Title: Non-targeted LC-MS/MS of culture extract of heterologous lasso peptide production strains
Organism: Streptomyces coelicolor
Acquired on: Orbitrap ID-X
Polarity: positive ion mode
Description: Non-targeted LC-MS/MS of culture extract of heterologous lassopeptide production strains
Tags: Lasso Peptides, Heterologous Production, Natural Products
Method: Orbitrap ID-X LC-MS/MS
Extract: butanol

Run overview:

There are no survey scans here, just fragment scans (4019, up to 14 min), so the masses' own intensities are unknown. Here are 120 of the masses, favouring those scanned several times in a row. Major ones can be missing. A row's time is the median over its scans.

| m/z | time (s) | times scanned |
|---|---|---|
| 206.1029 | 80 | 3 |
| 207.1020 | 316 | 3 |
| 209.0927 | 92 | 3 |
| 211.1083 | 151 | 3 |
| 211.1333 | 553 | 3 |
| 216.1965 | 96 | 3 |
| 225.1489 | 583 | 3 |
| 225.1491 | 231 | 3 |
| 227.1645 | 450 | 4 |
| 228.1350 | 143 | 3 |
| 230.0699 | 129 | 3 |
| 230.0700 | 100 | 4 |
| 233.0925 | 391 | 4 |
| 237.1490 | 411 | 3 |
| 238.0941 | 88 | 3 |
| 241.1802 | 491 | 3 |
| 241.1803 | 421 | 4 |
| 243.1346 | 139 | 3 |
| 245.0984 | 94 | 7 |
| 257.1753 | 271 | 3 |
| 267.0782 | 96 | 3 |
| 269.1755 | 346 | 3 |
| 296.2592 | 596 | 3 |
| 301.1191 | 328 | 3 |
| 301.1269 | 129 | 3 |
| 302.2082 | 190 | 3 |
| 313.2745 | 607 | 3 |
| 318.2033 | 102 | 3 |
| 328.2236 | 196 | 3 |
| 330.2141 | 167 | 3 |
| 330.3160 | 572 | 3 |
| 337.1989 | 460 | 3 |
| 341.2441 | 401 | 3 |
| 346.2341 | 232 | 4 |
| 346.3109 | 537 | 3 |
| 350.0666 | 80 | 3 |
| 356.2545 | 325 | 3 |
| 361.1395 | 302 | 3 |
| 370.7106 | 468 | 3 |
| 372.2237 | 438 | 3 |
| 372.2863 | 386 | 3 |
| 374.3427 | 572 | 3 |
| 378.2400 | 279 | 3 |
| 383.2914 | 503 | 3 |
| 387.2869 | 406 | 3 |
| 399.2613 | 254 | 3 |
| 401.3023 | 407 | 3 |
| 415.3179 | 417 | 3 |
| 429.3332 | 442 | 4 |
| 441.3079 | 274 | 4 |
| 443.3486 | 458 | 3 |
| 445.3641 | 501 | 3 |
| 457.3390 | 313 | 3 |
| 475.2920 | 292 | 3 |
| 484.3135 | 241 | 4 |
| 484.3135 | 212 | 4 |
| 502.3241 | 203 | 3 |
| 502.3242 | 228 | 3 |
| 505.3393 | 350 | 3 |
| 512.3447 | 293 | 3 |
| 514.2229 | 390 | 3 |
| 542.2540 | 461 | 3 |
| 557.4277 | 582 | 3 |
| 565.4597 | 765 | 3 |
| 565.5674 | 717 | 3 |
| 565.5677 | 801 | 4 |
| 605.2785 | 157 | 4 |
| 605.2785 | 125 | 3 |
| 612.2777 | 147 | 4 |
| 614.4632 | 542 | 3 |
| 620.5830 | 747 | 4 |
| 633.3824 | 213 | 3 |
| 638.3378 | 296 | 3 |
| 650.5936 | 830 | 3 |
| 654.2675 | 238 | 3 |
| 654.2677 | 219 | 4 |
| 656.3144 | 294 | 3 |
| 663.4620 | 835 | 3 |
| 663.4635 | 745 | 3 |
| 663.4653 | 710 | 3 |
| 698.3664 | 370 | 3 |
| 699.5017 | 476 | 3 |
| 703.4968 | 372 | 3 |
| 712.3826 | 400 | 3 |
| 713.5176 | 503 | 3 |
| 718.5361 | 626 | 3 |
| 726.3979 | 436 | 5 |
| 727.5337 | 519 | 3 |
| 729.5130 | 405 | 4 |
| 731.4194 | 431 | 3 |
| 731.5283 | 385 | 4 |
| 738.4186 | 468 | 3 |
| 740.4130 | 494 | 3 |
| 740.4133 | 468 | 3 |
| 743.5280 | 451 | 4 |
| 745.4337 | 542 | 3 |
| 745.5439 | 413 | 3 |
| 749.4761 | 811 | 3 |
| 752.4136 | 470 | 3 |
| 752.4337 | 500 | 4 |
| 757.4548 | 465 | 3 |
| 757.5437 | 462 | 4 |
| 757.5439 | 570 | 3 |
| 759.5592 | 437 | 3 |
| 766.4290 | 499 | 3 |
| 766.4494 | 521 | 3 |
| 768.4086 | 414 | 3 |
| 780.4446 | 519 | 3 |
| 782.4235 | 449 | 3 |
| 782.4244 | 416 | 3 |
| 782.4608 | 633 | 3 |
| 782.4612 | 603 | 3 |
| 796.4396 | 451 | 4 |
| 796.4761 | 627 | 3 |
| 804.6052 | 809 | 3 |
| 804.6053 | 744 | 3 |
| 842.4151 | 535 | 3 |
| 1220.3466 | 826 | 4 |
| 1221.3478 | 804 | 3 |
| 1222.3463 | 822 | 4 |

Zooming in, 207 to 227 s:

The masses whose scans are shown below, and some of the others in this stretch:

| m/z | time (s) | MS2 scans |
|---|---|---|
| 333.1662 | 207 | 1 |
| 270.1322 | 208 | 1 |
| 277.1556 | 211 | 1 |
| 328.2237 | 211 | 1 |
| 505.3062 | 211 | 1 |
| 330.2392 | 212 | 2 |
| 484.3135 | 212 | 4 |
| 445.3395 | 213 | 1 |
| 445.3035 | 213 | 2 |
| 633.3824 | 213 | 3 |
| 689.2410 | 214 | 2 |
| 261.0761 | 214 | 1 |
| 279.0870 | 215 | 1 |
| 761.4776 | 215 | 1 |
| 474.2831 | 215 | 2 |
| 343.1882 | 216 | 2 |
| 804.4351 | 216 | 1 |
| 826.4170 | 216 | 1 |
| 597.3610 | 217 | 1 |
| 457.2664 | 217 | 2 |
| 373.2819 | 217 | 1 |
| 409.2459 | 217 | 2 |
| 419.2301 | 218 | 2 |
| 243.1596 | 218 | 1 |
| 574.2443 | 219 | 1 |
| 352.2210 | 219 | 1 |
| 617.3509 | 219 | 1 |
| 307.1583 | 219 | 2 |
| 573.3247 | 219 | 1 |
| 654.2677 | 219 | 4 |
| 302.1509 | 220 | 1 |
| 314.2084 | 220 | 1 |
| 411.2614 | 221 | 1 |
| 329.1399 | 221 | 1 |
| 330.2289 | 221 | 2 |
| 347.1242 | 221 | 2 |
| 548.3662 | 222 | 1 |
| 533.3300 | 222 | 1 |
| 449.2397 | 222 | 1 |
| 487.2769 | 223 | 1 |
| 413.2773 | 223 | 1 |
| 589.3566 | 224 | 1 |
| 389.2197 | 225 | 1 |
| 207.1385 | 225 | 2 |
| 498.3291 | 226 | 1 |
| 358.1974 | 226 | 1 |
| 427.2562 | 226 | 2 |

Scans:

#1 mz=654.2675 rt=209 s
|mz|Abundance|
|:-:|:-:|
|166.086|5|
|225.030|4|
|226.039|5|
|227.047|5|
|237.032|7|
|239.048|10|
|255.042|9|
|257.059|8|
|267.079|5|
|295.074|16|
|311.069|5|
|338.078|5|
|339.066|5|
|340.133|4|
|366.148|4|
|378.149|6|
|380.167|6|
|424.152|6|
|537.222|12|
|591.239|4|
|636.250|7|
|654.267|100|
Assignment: Unknown.

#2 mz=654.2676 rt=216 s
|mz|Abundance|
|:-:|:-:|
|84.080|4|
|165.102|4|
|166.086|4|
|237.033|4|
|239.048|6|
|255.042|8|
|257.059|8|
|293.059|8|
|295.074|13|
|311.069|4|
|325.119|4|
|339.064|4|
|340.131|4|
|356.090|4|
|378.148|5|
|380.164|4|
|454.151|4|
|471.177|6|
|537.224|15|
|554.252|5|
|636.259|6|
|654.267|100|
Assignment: Fragments with one fitting formula: 165.102 C9H13N2O+, 84.080 C5H10N+. Tentative formulas, best first: C33H40N3O11+, score 0.10; C34H36N7O7+, score 0.08.

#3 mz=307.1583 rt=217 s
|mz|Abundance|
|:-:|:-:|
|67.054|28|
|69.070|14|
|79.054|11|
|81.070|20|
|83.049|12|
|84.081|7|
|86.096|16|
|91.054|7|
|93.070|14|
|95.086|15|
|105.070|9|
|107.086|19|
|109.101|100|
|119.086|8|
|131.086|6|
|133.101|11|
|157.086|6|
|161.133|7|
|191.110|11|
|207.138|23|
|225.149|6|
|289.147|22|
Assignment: Neutral losses: H2O to 289.147. Fragments with one fitting formula: 161.133 C12H17+, 157.086 C8H13O3+, 133.101 C10H13+, 131.086 C10H11+, 119.086 C9H11+, 109.101 C8H13+, 107.086 C8H11+, 105.070 C8H9+, 95.086 C7H11+, 93.070 C7H9+, 91.054 C7H7+, 86.096 C5H12N+, 84.081 C5H10N+, 83.049 C5H7O+, 81.070 C6H9+, 79.054 C6H7+, 69.070 C5H9+, 67.054 C5H7+.

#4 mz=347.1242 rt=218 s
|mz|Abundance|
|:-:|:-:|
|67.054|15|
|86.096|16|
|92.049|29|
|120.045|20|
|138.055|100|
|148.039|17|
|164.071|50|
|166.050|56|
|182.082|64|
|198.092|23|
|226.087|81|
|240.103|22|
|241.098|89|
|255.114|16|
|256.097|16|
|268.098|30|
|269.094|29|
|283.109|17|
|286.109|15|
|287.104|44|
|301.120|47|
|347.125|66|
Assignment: C17H19N2O6+; most likely C17H18N2O6 as [M+H]+. No structure assigned. (p = 0.80).
Annotated peaks:
- m/z 347.125 precursor
- m/z 268.098 C16H14NO3+ loss of CH5NO3
- m/z 256.097 C15H14NO3+ loss of C2H5NO3
- m/z 255.114 C15H15N2O2+ loss of C2H4O4
- m/z 241.098 C14H13N2O2+
- m/z 240.103 C15H14NO2+
- m/z 226.087 C14H12NO2+
- m/z 198.092 C13H12NO+
- m/z 182.082 C9H12NO3+
- m/z 166.050 C8H8NO3+
- m/z 164.071 C9H10NO2+
- m/z 148.039 C8H6NO2+
- m/z 138.055 C7H8NO2+
- m/z 120.045 C7H6NO+
- m/z 92.049 C6H6N+
- m/z 86.096 C5H12N+
- m/z 67.054 C5H7+

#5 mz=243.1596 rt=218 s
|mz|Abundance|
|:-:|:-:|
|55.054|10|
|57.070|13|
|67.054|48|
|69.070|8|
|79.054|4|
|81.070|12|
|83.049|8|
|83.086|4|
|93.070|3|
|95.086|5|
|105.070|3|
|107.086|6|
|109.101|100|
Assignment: C13H23O4+; most likely C13H22O4 as [M+H]+. No structure assigned. (p = 0.89).
Annotated peaks:
- m/z 109.101 C8H13+
- m/z 107.086 C8H11+
- m/z 95.086 C7H11+
- m/z 83.086 C6H11+
- m/z 83.049 C5H7O+
- m/z 81.070 C6H9+
- m/z 69.070 C5H9+
- m/z 67.054 C5H7+
- m/z 57.070 C4H9+
- m/z 55.054 C4H7+

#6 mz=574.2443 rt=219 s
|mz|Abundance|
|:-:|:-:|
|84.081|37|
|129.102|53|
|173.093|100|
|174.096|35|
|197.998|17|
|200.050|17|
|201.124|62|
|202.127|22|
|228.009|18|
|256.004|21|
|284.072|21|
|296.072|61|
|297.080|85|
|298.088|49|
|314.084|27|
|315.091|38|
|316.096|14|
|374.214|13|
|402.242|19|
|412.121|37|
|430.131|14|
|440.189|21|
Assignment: Fragments with one fitting formula: 173.093 C7H13N2O3+, 129.102 C6H13N2O+, 84.081 C5H10N+.

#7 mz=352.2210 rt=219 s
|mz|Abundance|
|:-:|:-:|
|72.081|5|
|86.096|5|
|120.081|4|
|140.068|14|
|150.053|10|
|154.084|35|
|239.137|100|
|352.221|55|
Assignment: C16H31N3NaO4+; most likely C16H31N3O4 as [M+Na]+. No structure assigned. (p = 0.99).
Annotated peaks:
- m/z 352.221 precursor
- m/z 239.137 C10H20N2NaO3+
- m/z 154.084 C6H13NNaO2+
- m/z 150.053 C6H9NNaO2+
- m/z 140.068 C5H11NNaO2+
- m/z 120.081 C8H10N+
- m/z 86.096 C5H12N+
- m/z 72.081 C4H10N+

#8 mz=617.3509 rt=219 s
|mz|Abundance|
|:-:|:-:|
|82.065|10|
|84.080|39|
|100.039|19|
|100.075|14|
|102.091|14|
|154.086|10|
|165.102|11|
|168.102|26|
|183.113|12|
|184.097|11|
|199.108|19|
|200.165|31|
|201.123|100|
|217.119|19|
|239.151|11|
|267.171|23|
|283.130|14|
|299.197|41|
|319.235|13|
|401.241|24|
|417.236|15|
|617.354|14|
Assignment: [M+H]+ of C27H48N6O10; a weak lead is O=C1CCC(=O)N(O)CCCCCNC(=O)CCC(=O)N(O)CCCCCN(O)C(=O)CCC(=O)N(O)CCCCCN1 or something close to it. (p = 0.52). Likely class: Macrolactams.
Annotated peaks:
- m/z 617.354 precursor
- m/z 319.235 C14H31N4O4+
- m/z 267.171 C14H23N2O3+
- m/z 239.151 C11H19N4O2+
- m/z 217.119 C9H17N2O4+
- m/z 201.123 C9H17N2O3+
- m/z 200.165 C11H22NO2+
- m/z 199.108 C9H15N2O3+
- m/z 184.097 C9H14NO3+
- m/z 183.113 C9H15N2O2+
- m/z 168.102 C9H14NO2+
- m/z 165.102 C9H13N2O+
- m/z 154.086 C8H12NO2+
- m/z 102.091 C5H12NO+
- m/z 100.075 C5H10NO+
- m/z 100.039 C4H6NO2+
- m/z 84.080 C5H10N+
- m/z 82.065 C5H8N+

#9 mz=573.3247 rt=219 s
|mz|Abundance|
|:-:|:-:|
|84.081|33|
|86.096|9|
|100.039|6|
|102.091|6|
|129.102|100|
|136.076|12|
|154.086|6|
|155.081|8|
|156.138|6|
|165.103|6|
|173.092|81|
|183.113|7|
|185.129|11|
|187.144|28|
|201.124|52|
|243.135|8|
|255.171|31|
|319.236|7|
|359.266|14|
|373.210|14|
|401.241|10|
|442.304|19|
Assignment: Likely O=C1CCC(=O)N(O)CCCCCNC(=O)CCC(=O)N(O)CCCCNC(=O)CCC(=O)N(O)CCCCN1 or a close isomer (C25H44N6O9, [M+H]+). (p = 0.71).
Possible structures for C25H44N6O9 [M+H]+ (probability):
- O=C1CCC(=O)N(O)CCCCCNC(=O)CCC(=O)N(O)CCCCNC(=O)CCC(=O)N(O)CCCCN1 (43%)
- something else (57%)
Annotated peaks:
- m/z 401.241 C18H33N4O6+
- m/z 373.210 C18H31NO7+•
- m/z 359.266 C17H35N4O4+
- m/z 255.171 C13H23N2O3+
- m/z 201.124 C9H17N2O3+
- m/z 187.144 C9H19N2O2+
- m/z 185.129 C9H17N2O2+
- m/z 183.113 C9H15N2O2+
- m/z 173.092 C7H13N2O3+
- m/z 165.103 C9H13N2O+
- m/z 156.138 C9H18NO+
- m/z 155.081 C7H11N2O2+
- m/z 154.086 C8H12NO2+
- m/z 136.076 C8H10NO+
- m/z 129.102 C6H13N2O+
- m/z 102.091 C5H12NO+
- m/z 100.039 C4H6NO2+
- m/z 86.096 C5H12N+
- m/z 84.081 C5H10N+

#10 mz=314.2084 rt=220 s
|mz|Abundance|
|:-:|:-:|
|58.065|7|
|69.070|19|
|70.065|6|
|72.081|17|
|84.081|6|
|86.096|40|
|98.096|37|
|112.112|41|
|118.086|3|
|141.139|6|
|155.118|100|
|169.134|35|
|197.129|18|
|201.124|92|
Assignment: C15H28N3O4+; most likely C15H27N3O4 as [M+H]+. No structure assigned. (p = 0.77). Likely class: Carboxylic acids and derivatives.
Annotated peaks:
- m/z 201.124 C9H17N2O3+
- m/z 197.129 C10H17N2O2+
- m/z 169.134 C9H17N2O+
- m/z 155.118 C8H15N2O+
- m/z 141.139 C8H17N2+
- m/z 112.112 C7H14N+
- m/z 98.096 C6H12N+
- m/z 86.096 C5H12N+
- m/z 84.081 C5H10N+
- m/z 72.081 C4H10N+
- m/z 70.065 C4H8N+
- m/z 69.070 C5H9+
- m/z 58.065 C3H8N+

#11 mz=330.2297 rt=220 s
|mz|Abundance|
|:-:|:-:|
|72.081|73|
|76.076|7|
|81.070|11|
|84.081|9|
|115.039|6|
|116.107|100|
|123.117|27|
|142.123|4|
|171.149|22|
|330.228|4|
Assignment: C17H32NO5+; most likely C17H31NO5 as [M+H]+. No structure assigned. (p = 0.92). Likely class: Fatty Acyls.
Possible structures for C17H31NO5 [M+H]+ (probability):
- COCCN1C(C)(C)CC(OC(=O)CCCC(=O)O)CC1(C)C (in silico) (9%)
- COCCN1C(C)(C)CC(OC(=O)CCC(=O)OC)CC1(C)C (in silico) (6%)
- something else (85%)
Annotated peaks:
- m/z 330.228 precursor
- m/z 142.123 C8H16NO+
- m/z 123.117 C9H15+
- m/z 116.107 C6H14NO+
- m/z 115.039 C5H7O3+
- m/z 84.081 C5H10N+
- m/z 81.070 C6H9+
- m/z 76.076 C3H10NO+
- m/z 72.081 C4H10N+

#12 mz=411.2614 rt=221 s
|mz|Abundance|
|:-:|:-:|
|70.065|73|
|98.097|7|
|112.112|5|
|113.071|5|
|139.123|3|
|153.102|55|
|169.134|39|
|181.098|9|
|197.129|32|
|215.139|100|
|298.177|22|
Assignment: C20H35N4O5+; most likely C20H34N4O5 as [M+H]+. No structure assigned. (p = 0.98). Likely class: Polypeptides.
Annotated peaks:
- m/z 298.177 C14H24N3O4+
- m/z 215.139 C10H19N2O3+
- m/z 197.129 C10H17N2O2+
- m/z 181.098 C9H13N2O2+
- m/z 169.134 C9H17N2O+
- m/z 153.102 C8H13N2O+
- m/z 113.071 C5H9N2O+
- m/z 112.112 C7H14N+
- m/z 98.097 C6H12N+
- m/z 70.065 C4H8N+

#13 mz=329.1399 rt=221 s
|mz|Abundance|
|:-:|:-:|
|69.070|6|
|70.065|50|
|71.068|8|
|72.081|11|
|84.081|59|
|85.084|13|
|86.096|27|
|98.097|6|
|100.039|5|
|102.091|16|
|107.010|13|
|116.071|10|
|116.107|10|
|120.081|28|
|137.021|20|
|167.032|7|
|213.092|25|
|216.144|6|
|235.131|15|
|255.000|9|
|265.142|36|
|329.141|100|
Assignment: Fragments with one fitting formula: 120.081 C8H10N+, 116.107 C6H14NO+, 116.071 C5H10NO2+, 102.091 C5H12NO+, 100.039 C4H6NO2+, 98.097 C6H12N+, 86.096 C5H12N+, 84.081 C5H10N+, 72.081 C4H10N+, 70.065 C4H8N+, 69.070 C5H9+.

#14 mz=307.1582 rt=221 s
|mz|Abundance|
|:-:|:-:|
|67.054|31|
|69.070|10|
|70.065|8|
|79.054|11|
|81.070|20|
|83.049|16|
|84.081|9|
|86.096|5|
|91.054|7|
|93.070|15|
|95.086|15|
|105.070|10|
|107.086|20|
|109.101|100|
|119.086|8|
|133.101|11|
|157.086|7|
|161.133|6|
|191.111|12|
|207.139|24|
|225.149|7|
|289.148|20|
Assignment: Neutral losses: H2O to 289.148. Fragments with one fitting formula: 161.133 C12H17+, 157.086 C8H13O3+, 133.101 C10H13+, 119.086 C9H11+, 109.101 C8H13+, 107.086 C8H11+, 105.070 C8H9+, 95.086 C7H11+, 93.070 C7H9+, 91.054 C7H7+, 86.096 C5H12N+, 84.081 C5H10N+, 83.049 C5H7O+, 81.070 C6H9+, 79.054 C6H7+, 70.065 C4H8N+, 69.070 C5H9+, 67.054 C5H7+. Tentative formulas, best first: C14H27O5S+, score 0.33.

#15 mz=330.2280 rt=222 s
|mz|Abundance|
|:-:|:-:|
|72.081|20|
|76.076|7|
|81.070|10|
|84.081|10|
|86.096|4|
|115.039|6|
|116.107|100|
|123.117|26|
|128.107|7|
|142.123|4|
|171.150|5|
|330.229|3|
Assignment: C17H32NO5+; most likely C17H31NO5 as [M+H]+. No structure assigned. (p = 0.95).
Possible structures for C17H31NO5 [M+H]+ (probability):
- COCCN1C(C)(C)CC(OC(=O)CCCC(=O)O)CC1(C)C (in silico) (9%)
- COCCN1C(C)(C)CC(OC(=O)CCC(=O)OC)CC1(C)C (in silico) (6%)
- something else (85%)
Annotated peaks:
- m/z 330.229 precursor
- m/z 142.123 C8H16NO+
- m/z 128.107 C7H14NO+
- m/z 123.117 C9H15+
- m/z 116.107 C6H14NO+
- m/z 115.039 C5H7O3+
- m/z 84.081 C5H10N+
- m/z 81.070 C6H9+
- m/z 76.076 C3H10NO+
- m/z 72.081 C4H10N+

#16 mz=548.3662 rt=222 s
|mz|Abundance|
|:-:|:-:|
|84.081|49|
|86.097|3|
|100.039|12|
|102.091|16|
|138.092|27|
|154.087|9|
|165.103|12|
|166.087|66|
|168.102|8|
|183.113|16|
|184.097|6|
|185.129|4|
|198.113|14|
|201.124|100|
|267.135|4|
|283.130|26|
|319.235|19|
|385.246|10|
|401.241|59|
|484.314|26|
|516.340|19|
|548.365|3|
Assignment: C25H50N5O8+; most likely C25H49N5O8 as [M+H]+. No structure assigned. (p = 0.83).
Annotated peaks:
- m/z 548.365 precursor
- m/z 516.340 C24H46N5O7+ loss of CH4O
- m/z 484.314 C23H42N5O6+
- m/z 319.235 C14H31N4O4+
- m/z 283.130 C13H19N2O5+
- m/z 267.135 C13H19N2O4+
- m/z 201.124 C9H17N2O3+
- m/z 198.113 C10H16NO3+
- m/z 185.129 C9H17N2O2+
- m/z 184.097 C9H14NO3+
- m/z 183.113 C9H15N2O2+
- m/z 168.102 C9H14NO2+
- m/z 166.087 C9H12NO2+
- m/z 165.103 C9H13N2O+
- m/z 154.087 C8H12NO2+
- m/z 138.092 C8H12NO+
- m/z 102.091 C5H12NO+
- m/z 100.039 C4H6NO2+
- m/z 84.081 C5H10N+

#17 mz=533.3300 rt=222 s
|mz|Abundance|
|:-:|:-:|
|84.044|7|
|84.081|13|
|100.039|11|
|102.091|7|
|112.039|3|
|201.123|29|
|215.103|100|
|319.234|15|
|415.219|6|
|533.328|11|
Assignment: C23H45N6O8+; most likely C23H44N6O8 as [M+H]+. No structure assigned. (p = 1.00). Likely class: Fatty Acyls.
Annotated peaks:
- m/z 533.328 precursor
- m/z 415.219 C18H31N4O7+
- m/z 319.234 C14H31N4O4+
- m/z 215.103 C9H15N2O4+
- m/z 201.123 C9H17N2O3+
- m/z 102.091 C5H12NO+
- m/z 100.039 C4H6NO2+
- m/z 84.081 C5H10N+
- m/z 84.044 C4H6NO+

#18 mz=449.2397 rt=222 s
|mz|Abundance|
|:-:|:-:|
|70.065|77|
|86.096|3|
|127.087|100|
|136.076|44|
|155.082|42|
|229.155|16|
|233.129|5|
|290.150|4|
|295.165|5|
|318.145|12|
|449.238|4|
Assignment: C22H33N4O6+; most likely C22H32N4O6 as [M+H]+. No structure assigned. (p = 0.95). Likely class: Polypeptides.
Possible structures for C22H32N4O6 [M+H]+ (probability):
- CCC(C)C(NC(=O)CNC(=O)C1CCCN1C(=O)C(N)Cc1ccc(O)cc1)C(=O)O (15%)
- CC(C)CC(NC(=O)CNC(=O)C1CCCN1C(=O)C(N)Cc1ccc(O)cc1)C(=O)O (in silico) (4%)
- something else (81%)
Annotated peaks:
- m/z 449.238 precursor
- m/z 318.145 C16H20N3O4+
- m/z 295.165 C15H23N2O4+
- m/z 233.129 C13H17N2O2+
- m/z 229.155 C11H21N2O3+
- m/z 155.082 C7H11N2O2+
- m/z 136.076 C8H10NO+
- m/z 127.087 C6H11N2O+
- m/z 70.065 C4H8N+

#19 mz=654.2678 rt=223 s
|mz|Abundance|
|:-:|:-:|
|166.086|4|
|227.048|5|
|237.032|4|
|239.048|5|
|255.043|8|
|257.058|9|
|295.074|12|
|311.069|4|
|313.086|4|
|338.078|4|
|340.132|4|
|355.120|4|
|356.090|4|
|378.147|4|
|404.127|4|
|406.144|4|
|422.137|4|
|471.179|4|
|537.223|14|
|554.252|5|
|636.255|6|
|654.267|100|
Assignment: Neutral losses: H2O to 636.255. Tentative formulas, best first: C36H41NNaO9+, score 0.43.

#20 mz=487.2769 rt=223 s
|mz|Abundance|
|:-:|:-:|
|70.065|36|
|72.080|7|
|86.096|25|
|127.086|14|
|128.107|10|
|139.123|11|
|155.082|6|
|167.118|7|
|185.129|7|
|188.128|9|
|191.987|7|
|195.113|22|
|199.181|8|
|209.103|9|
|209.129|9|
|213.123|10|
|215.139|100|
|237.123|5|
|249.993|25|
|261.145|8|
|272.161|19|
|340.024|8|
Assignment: Fragments with one fitting formula: 167.118 C9H15N2O+, 155.082 C7H11N2O2+, 139.123 C8H15N2+, 86.096 C5H12N+, 72.080 C4H10N+, 70.065 C4H8N+. Tentative formulas, best first: C22H39N4O8+, score 0.17.

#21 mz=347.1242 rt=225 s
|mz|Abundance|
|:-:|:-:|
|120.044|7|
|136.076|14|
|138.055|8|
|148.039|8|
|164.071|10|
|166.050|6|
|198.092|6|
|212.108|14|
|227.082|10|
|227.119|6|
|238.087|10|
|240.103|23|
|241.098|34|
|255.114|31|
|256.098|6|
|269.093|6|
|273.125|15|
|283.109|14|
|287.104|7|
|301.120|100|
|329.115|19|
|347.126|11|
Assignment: The ion is C17H19N2O6+. (p = 0.99).
Annotated peaks:
- m/z 347.126 precursor
- m/z 329.115 C17H17N2O5+ loss of H2O
- m/z 269.093 C15H13N2O3+ loss of C2H6O3
- m/z 256.098 C15H14NO3+ loss of C2H5NO3
- m/z 255.114 C15H15N2O2+ loss of C2H4O4
- m/z 241.098 C14H13N2O2+
- m/z 240.103 C15H14NO2+
- m/z 238.087 C15H12NO2+
- m/z 227.119 C14H15N2O+
- m/z 227.082 C13H11N2O2+
- m/z 212.108 C14H14NO+
- m/z 198.092 C13H12NO+
- m/z 166.050 C8H8NO3+
- m/z 164.071 C9H10NO2+
- m/z 148.039 C8H6NO2+
- m/z 138.055 C7H8NO2+
- m/z 136.076 C8H10NO+
- m/z 120.044 C7H6NO+

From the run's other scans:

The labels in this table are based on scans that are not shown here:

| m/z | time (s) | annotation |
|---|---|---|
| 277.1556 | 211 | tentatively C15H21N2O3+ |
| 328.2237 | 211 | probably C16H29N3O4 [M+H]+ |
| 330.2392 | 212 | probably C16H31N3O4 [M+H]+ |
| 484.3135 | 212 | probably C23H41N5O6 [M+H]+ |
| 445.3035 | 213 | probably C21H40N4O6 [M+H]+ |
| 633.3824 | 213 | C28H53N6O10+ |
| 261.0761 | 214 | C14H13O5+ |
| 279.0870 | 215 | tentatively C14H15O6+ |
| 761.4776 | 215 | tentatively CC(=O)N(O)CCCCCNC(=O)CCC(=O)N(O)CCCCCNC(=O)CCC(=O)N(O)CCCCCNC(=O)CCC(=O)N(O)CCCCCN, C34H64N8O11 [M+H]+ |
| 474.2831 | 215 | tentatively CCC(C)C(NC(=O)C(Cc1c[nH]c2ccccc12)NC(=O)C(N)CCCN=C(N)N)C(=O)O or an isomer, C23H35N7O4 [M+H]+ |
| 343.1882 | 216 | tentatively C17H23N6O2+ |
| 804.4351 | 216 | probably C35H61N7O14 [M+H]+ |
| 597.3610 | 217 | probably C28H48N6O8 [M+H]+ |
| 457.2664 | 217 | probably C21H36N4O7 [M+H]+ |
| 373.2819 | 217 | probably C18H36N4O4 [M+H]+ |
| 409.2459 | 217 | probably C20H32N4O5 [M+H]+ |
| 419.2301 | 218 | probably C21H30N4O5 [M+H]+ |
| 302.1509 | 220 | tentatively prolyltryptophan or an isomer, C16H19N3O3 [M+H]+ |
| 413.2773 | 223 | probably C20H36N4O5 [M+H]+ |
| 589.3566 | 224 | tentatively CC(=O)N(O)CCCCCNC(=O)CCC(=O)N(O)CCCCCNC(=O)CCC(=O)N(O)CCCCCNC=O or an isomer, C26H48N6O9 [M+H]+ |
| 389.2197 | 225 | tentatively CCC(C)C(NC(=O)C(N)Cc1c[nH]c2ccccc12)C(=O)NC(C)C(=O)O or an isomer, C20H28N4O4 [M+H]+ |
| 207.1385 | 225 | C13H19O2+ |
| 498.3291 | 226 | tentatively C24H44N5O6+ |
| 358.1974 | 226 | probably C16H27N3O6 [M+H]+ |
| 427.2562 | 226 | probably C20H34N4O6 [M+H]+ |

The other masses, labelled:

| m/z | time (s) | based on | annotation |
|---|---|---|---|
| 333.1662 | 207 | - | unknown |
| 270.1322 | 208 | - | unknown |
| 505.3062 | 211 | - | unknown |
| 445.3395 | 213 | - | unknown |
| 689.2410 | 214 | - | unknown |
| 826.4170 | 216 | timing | probably [M+Na]+ of the molecule that gives 804.4351 (C35H61N7O14) |
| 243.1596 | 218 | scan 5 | probably C13H22O4 [M+H]+ |
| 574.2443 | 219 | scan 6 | unknown |
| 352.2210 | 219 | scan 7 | probably C16H31N3O4 [M+Na]+ |
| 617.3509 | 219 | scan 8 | tentatively O=C1CCC(=O)N(O)CCCCCNC(=O)CCC(=O)N(O)CCCCCN(O)C(=O)CCC(=O)N(O)CCCCCN1 or an isomer, C27H48N6O10 [M+H]+ |
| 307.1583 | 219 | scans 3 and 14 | unknown |
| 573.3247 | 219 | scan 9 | likely O=C1CCC(=O)N(O)CCCCCNC(=O)CCC(=O)N(O)CCCCNC(=O)CCC(=O)N(O)CCCCN1 or an isomer, C25H44N6O9 [M+H]+ |
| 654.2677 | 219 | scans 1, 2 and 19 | unknown |
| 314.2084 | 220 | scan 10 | probably C15H27N3O4 [M+H]+ |
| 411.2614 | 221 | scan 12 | probably C20H34N4O5 [M+H]+ |
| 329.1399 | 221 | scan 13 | unknown |
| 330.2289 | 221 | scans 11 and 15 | probably C17H31NO5 [M+H]+ |
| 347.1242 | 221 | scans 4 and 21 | probably C17H18N2O6 [M+H]+ |
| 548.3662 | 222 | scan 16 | probably C25H49N5O8 [M+H]+ |
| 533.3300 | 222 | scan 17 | probably C23H44N6O8 [M+H]+ |
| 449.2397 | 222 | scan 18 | probably C22H32N4O6 [M+H]+ |
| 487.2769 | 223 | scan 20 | unknown |

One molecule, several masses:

- At 216 s, 2 masses probably come from one molecule, C35H61N7O14: 804.4351 [M+H]+ and 826.4170 [M+Na]+.